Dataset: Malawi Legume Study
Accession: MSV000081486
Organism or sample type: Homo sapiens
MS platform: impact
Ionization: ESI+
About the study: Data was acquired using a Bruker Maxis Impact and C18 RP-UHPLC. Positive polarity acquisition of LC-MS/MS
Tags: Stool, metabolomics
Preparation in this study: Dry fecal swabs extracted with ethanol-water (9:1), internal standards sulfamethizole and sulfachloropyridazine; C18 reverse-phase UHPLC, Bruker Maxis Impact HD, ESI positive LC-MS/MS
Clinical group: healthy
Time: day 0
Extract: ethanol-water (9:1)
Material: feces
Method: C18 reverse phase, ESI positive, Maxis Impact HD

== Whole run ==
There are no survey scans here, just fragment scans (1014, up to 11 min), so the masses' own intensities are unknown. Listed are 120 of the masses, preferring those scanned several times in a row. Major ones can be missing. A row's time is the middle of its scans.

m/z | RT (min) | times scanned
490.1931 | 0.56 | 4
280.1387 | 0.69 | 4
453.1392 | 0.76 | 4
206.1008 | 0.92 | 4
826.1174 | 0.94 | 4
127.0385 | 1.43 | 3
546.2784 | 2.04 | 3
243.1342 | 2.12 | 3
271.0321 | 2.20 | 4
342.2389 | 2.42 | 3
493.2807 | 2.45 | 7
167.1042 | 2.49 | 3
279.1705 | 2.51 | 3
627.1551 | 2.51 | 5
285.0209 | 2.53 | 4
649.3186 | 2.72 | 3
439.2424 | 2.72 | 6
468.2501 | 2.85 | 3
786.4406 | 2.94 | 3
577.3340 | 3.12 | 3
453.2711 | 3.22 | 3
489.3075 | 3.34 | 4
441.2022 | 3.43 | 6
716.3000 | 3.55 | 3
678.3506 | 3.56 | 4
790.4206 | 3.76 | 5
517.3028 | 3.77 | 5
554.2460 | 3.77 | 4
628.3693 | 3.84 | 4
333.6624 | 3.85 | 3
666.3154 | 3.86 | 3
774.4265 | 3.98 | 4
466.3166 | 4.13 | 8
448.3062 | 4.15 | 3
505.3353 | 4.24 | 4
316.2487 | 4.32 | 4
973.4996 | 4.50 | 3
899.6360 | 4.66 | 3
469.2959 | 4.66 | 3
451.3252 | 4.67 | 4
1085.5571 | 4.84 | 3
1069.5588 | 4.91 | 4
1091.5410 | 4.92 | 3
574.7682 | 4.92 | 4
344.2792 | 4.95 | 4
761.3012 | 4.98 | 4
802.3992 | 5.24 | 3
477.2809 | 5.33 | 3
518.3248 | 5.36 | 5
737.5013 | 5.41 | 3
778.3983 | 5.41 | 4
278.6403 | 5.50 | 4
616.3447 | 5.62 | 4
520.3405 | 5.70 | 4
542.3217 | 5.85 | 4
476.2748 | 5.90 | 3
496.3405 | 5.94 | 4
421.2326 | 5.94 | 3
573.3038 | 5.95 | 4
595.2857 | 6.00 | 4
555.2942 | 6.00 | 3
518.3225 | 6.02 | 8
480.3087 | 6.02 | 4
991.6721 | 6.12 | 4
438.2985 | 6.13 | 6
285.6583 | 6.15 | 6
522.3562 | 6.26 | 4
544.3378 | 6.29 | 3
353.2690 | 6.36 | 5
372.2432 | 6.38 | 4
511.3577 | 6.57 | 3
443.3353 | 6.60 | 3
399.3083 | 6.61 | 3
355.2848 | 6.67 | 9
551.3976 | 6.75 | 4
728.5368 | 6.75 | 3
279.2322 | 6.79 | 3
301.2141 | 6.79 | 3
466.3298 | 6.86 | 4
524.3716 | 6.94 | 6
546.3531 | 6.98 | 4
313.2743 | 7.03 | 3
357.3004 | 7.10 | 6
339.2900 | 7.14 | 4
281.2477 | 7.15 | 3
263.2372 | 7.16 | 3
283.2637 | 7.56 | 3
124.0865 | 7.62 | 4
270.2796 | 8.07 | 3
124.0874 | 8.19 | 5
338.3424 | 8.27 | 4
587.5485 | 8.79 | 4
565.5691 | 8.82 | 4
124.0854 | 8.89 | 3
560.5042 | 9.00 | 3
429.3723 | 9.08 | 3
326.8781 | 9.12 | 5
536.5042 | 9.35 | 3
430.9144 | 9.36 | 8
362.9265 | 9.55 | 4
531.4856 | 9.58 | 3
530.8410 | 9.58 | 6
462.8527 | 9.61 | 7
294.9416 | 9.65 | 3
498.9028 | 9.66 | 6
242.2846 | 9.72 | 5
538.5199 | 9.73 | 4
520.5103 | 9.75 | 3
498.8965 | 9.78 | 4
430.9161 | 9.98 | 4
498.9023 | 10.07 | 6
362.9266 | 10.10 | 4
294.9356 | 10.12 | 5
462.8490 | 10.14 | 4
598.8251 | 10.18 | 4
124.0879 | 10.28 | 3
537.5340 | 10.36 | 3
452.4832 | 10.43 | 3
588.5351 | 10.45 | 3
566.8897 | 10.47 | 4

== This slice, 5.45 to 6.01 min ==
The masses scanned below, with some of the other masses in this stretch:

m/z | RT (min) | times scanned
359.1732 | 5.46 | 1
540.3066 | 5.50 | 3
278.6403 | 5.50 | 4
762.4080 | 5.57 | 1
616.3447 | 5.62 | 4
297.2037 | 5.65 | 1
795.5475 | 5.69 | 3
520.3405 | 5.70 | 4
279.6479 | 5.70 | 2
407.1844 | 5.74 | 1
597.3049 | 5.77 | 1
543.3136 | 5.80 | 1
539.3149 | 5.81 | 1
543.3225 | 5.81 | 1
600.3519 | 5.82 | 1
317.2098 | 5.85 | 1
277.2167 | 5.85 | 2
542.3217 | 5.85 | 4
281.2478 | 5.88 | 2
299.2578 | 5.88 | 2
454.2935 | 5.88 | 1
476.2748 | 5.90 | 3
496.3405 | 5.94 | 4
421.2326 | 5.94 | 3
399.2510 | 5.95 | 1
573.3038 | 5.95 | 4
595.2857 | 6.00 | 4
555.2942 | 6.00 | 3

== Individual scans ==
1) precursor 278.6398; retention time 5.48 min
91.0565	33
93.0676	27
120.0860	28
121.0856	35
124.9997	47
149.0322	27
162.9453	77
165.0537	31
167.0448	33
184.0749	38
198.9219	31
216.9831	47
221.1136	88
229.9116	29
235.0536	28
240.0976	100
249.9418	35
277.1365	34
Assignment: Unassigned.

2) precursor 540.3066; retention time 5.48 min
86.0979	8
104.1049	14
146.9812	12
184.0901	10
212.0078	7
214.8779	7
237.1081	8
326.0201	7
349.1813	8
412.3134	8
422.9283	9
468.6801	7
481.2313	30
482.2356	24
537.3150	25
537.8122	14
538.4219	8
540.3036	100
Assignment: Composition C26H48NNaO7P+; not identified further. Another ion of the same compound would help confirm this.

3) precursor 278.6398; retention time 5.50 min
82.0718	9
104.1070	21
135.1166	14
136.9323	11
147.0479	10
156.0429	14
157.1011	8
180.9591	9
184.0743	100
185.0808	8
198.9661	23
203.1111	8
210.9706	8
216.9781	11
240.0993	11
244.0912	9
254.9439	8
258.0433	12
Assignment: No annotation.

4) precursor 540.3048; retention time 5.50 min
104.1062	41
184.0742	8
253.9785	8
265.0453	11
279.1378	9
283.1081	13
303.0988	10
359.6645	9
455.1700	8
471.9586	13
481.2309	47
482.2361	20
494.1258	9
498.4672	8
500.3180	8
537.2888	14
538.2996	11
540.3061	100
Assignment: Composition C26H48NNaO7P+; not identified further. Another ion of the same compound would help confirm this.

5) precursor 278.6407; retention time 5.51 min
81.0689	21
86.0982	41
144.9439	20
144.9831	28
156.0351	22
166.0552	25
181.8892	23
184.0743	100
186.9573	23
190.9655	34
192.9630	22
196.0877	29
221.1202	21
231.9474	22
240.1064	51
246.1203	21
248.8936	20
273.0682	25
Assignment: No confident match or formula.

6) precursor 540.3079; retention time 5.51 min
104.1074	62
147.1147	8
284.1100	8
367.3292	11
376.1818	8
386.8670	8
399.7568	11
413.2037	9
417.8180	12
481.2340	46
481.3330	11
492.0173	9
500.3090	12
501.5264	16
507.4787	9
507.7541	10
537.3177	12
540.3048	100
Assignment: Ion formula probably C26H48NNaO7P+. This scan alone may not settle the call.

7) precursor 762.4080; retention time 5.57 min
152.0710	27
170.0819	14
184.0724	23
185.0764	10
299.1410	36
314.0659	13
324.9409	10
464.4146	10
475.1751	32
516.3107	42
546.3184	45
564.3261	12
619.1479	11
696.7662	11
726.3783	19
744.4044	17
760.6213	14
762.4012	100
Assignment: Low-mass fragments fit 170.0819 C8H12NO3+, 152.0710 C8H10NO2+.

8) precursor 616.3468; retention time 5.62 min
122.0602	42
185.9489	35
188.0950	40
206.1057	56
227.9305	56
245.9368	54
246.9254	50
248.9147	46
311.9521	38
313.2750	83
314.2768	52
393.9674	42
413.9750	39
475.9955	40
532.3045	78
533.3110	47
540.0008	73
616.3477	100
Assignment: Composition C27H55NO12P+; not identified further. This scan alone may not settle the call.

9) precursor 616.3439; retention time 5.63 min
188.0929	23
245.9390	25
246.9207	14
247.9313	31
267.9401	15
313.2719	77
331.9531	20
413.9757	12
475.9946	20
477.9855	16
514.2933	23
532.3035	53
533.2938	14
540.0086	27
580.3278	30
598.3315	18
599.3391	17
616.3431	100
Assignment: Ion formula probably C27H55NO12P+. This scan alone may not settle the call.

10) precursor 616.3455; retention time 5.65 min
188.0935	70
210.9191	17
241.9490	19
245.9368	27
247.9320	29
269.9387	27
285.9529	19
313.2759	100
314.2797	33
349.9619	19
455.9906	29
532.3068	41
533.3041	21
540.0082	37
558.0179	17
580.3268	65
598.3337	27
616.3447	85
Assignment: Ion formula probably C27H55NO12P+. This scan alone may not settle the call.

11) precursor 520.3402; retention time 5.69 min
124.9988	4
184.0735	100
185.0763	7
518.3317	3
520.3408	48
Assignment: Likely formula C26H50NO7P ([M+H]+, ion C26H51NO7P+). Estimated probability 0.97. Class: Glycerophospholipids.
Peaks: 184.0735: C5H15NO4P+; 520.3408: C26H51NO7P+ precursor

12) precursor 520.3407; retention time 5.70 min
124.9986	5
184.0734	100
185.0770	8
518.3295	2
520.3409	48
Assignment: Likely the lipid LPC 18:2 (C26H50NO7P, [M+H]+). Estimated probability 0.84.
Peaks: 184.0734: C5H15NO4P+; 520.3409: C26H51NO7P+ precursor

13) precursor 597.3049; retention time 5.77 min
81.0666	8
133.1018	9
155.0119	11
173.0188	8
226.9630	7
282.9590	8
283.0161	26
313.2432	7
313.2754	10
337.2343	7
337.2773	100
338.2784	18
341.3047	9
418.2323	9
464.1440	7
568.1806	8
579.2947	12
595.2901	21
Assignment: Ion formula probably C27H50O12P+. This scan alone may not settle the call.

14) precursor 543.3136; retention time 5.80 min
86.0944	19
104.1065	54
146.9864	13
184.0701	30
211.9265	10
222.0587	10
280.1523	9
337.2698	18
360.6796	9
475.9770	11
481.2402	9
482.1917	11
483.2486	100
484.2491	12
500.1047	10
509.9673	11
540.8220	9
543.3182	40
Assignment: Ion formula probably C24H43N6O8+. The call may need more than this one scan.

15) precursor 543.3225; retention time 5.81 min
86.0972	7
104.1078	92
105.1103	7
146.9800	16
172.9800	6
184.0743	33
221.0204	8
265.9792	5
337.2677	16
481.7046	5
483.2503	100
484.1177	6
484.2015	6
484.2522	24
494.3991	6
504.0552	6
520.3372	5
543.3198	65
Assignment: Ion formula probably C26H50NNaO7P+. What was isolated is the M+1 isotope of that ion. Estimated probability 0.57.

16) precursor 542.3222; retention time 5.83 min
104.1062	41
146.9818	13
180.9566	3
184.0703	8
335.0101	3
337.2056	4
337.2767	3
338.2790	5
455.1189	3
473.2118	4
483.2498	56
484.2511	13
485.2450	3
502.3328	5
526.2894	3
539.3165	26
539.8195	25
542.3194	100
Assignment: Tentatively the lipid LPC 18:2 (C26H50NO7P, [M+Na]+). Estimated probability 0.69.
Peaks: 104.1062: C5H14NO+; 146.9818: C2H5NaO4P+; 483.2498: C23H41NaO7P+ (loss of C3H9N); 526.2894: C25H46NNaO7P+ (loss of CH4); 542.3194: C26H50NNaO7P+ precursor

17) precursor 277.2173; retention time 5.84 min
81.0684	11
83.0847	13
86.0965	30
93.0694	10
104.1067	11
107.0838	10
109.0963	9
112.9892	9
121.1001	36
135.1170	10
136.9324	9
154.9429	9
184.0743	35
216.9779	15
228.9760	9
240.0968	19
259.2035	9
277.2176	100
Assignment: Low-mass fragments fit 135.1170 C10H15+, 93.0694 C7H9+, 86.0965 C5H12N+.

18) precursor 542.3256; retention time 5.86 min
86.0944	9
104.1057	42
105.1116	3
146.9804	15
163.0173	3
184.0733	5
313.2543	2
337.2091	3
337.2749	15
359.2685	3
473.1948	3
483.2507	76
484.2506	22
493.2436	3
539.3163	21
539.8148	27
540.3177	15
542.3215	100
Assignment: Ion formula probably C28H49NO7P+.

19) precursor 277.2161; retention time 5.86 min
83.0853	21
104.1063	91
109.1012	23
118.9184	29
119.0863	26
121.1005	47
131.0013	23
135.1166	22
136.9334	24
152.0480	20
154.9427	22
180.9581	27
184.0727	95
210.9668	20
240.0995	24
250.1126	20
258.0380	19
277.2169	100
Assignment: Low-mass fragments fit 135.1166 C10H15+, 109.1012 C8H13+, 83.0853 C6H11+.

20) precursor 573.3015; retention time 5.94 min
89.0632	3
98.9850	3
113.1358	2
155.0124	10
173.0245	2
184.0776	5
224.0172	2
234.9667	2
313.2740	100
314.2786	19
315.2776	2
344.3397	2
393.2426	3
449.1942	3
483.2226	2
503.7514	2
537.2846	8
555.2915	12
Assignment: Tentatively the lipid LPI 16:0 (C25H49O12P, [M+H]+). This scan alone may not settle the call. Estimated probability 0.66.
Peaks: 313.2740: C19H37O3+; 537.2846: C25H46O10P+ (loss of 2 H2O); 555.2915: C25H48O11P+ (loss of H2O)

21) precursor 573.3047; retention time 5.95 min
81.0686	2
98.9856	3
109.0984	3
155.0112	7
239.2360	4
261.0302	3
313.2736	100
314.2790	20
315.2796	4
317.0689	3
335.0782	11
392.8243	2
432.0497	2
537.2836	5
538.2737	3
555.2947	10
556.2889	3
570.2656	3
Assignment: Likely the lipid LPI 16:0 (C25H49O12P, [M+H]+). Estimated probability 0.71.
Peaks: 155.0112: C3H8O5P+; 313.2736: C19H37O3+; 537.2836: C25H46O10P+ (loss of 2 H2O); 555.2947: C25H48O11P+ (loss of H2O)

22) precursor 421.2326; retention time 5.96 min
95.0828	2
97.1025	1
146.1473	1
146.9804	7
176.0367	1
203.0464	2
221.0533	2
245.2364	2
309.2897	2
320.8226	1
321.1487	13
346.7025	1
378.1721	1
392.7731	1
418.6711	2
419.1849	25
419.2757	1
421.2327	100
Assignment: Ion formula probably C18H39NaO7P+.

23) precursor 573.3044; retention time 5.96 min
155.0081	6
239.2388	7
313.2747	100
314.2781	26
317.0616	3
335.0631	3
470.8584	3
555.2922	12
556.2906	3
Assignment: Tentatively the lipid LPI 16:0 (C25H49O12P, [M+H]+). This scan alone may not settle the call. Estimated probability 0.66.
Peaks: 313.2747: C19H37O3+; 555.2922: C25H48O11P+ (loss of H2O)

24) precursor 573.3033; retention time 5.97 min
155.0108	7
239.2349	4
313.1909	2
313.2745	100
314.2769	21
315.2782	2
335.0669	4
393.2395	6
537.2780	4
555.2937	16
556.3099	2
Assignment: Tentatively the lipid LPI 16:0 (C25H49O12P, [M+H]+). This scan alone may not settle the call. Estimated probability 0.69.
Peaks: 155.0108: C3H8O5P+; 313.2745: C19H37O3+; 393.2395: C19H38O6P+; 555.2937: C25H48O11P+ (loss of H2O)

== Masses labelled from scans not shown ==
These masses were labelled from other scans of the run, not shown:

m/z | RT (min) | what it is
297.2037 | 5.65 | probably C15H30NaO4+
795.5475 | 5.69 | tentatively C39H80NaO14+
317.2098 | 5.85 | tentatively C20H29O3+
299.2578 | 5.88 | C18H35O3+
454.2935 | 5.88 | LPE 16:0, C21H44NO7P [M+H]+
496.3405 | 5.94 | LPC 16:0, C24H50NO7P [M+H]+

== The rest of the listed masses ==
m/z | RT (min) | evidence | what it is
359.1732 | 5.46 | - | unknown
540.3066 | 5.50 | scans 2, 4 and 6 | probably C26H48NNaO7P+
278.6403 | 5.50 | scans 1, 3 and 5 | unknown
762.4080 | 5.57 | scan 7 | unknown
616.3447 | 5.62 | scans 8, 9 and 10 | probably C27H55NO12P+
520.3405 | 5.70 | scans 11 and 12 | likely LPC 18:2, C26H50NO7P [M+H]+
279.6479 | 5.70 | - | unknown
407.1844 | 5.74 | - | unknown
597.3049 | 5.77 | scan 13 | tentatively C27H50O12P+
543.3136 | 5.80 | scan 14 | tentatively C24H43N6O8+
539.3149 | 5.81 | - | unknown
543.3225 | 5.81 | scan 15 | perhaps an isotope peak of C26H50NNaO7P+
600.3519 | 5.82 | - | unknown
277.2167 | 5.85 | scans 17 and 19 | unknown
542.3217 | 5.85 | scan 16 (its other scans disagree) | tentatively LPC 18:2, C26H50NO7P [M+Na]+
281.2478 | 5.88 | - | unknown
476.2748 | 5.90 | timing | probably [M+Na]+ of the molecule that gives 454.2935 (LPE 16:0)
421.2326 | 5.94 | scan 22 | tentatively C18H39NaO7P+
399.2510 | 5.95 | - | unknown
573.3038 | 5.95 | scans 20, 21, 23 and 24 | likely LPI 16:0, C25H49O12P [M+H]+
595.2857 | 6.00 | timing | probably [M+Na]+ of the molecule that gives 573.3038 (likely LPI 16:0)
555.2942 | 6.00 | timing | probably [M+H-H2O]+ of the molecule that gives 573.3038 (likely LPI 16:0)

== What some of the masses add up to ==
- At 5.88 min, 2 masses probably come from one molecule, LPE 16:0 (C21H44NO7P): 454.2935 [M+H]+ and 476.2748 [M+Na]+.
- At 5.95 min, 3 masses probably come from one molecule, likely LPI 16:0 (C25H49O12P): 573.3038 [M+H]+, 595.2857 [M+Na]+ and 555.2942 [M+H-H2O]+.